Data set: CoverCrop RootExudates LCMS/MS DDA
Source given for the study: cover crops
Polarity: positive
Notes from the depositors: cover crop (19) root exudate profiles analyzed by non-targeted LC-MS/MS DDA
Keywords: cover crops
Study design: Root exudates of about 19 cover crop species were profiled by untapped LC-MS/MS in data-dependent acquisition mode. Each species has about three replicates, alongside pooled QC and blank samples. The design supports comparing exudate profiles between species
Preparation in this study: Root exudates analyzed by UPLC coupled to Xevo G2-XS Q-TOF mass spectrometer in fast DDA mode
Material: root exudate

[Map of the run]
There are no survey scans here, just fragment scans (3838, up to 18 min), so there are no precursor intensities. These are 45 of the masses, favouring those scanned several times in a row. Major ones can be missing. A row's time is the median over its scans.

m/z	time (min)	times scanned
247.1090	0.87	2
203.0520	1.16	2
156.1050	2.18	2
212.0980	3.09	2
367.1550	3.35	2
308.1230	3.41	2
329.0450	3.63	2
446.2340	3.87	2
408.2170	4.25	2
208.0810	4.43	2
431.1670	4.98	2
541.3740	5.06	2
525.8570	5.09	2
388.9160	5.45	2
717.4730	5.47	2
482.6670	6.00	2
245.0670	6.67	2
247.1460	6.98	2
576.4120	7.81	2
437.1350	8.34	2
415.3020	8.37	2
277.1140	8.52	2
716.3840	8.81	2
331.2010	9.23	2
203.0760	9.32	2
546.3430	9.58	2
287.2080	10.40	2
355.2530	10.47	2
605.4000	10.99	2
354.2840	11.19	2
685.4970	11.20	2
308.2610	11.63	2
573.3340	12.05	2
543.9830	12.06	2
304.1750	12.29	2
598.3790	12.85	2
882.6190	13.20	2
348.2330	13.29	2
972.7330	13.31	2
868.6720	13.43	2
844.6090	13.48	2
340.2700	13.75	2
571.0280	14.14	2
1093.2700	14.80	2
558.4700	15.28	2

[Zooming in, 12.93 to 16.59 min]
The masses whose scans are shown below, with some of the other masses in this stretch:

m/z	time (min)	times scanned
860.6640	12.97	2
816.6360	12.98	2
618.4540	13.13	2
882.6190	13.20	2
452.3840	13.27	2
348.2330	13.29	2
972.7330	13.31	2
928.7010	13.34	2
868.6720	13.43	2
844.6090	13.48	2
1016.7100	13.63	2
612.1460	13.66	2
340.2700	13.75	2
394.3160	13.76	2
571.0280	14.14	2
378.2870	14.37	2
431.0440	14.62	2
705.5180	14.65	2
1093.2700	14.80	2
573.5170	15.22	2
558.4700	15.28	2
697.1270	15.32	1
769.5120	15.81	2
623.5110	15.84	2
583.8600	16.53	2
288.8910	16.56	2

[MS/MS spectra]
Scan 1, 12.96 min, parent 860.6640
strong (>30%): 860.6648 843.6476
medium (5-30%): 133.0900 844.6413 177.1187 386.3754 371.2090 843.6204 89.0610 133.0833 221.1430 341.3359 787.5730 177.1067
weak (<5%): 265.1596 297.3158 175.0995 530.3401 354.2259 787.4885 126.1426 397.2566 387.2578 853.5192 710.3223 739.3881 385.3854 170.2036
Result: Ion formula probably C44H94NO14+. A better scan would help confirm this. (p = 0.72).
Peak assignments:
  860.6648 C44H94NO14+ precursor
  844.6413 C43H90NO14+ loss of CH4
  843.6476 C44H91O14+ loss of NH3
  787.5730 C40H83O14+ loss of C4H11N
  397.2566 C22H37O6+
  385.3854 C28H49+
  354.2259 C19H32NO5+
  297.3158 C20H41O+
  265.1596 C19H21O+
  89.0610 C4H9O2+

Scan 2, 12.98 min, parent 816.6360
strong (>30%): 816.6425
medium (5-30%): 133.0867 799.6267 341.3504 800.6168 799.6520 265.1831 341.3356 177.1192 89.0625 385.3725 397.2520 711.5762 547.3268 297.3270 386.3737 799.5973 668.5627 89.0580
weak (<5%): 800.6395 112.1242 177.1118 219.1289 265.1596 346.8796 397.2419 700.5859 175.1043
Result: Ion formula probably C42H90NO13+. The call may need more than this one scan.

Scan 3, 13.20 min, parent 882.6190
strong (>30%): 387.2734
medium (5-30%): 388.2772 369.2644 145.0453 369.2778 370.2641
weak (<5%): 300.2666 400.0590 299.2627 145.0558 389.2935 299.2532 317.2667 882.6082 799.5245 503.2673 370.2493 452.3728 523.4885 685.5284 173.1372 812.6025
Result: Ion C45H88NO15+, likely [M+NH4]+ of C45H84O15; structure open. (p = 0.71).
Peak assignments:
  882.6082 C45H88NO15+ precursor
  387.2734 C21H39O6+
  369.2778 C25H37O2+
  369.2644 C21H37O5+
  300.2666 C21H34N+

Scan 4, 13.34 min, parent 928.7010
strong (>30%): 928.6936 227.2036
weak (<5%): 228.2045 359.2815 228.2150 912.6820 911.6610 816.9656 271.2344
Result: Ion formula probably C48H98NO15+.

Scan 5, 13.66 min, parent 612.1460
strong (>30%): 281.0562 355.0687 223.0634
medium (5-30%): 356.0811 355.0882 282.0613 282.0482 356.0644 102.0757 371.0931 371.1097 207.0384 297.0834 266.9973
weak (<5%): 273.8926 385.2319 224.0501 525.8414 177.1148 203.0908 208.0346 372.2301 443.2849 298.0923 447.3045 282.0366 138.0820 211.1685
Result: Likely siloxane background ion. (p = 0.95)

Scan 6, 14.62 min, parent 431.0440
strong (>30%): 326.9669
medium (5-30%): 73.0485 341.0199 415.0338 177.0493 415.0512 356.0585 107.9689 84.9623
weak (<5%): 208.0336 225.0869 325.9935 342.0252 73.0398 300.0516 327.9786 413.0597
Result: Likely inorganic or metal-containing ion. A better scan would help confirm this. (p = 0.64)

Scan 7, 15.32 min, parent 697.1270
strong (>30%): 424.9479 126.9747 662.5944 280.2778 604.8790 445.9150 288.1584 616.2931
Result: Likely inorganic or metal-containing ion. (p = 0.65)

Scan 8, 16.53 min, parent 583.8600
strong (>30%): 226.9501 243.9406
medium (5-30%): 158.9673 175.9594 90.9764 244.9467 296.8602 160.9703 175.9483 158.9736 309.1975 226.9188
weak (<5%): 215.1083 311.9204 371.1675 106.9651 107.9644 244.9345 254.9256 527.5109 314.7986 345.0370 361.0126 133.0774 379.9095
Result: Likely inorganic or metal-containing ion. (p = 0.65)

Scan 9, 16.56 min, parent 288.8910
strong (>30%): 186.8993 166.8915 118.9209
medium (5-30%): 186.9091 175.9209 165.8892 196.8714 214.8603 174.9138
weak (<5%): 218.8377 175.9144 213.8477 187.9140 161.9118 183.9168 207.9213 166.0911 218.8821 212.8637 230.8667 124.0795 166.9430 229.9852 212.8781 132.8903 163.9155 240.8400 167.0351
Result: Likely inorganic or metal-containing ion. (p = 0.80)

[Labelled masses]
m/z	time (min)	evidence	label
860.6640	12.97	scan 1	tentatively C44H94NO14+
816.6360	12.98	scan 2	tentatively C42H90NO13+
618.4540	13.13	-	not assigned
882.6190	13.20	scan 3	probably C45H84O15 [M+NH4]+
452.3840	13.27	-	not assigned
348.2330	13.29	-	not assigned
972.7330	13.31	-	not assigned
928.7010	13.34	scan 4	tentatively C48H98NO15+
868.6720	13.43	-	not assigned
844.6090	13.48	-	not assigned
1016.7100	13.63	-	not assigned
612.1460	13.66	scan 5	probably a siloxane background ion
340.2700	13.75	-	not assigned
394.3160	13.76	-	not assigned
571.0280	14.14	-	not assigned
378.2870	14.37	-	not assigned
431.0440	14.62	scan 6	probably an inorganic or metal-containing ion
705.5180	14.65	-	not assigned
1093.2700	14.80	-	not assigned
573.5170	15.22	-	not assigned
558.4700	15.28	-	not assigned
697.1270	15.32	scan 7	probably an inorganic or metal-containing ion
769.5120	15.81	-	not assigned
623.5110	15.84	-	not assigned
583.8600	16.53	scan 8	probably an inorganic or metal-containing ion
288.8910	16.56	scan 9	probably an inorganic or metal-containing ion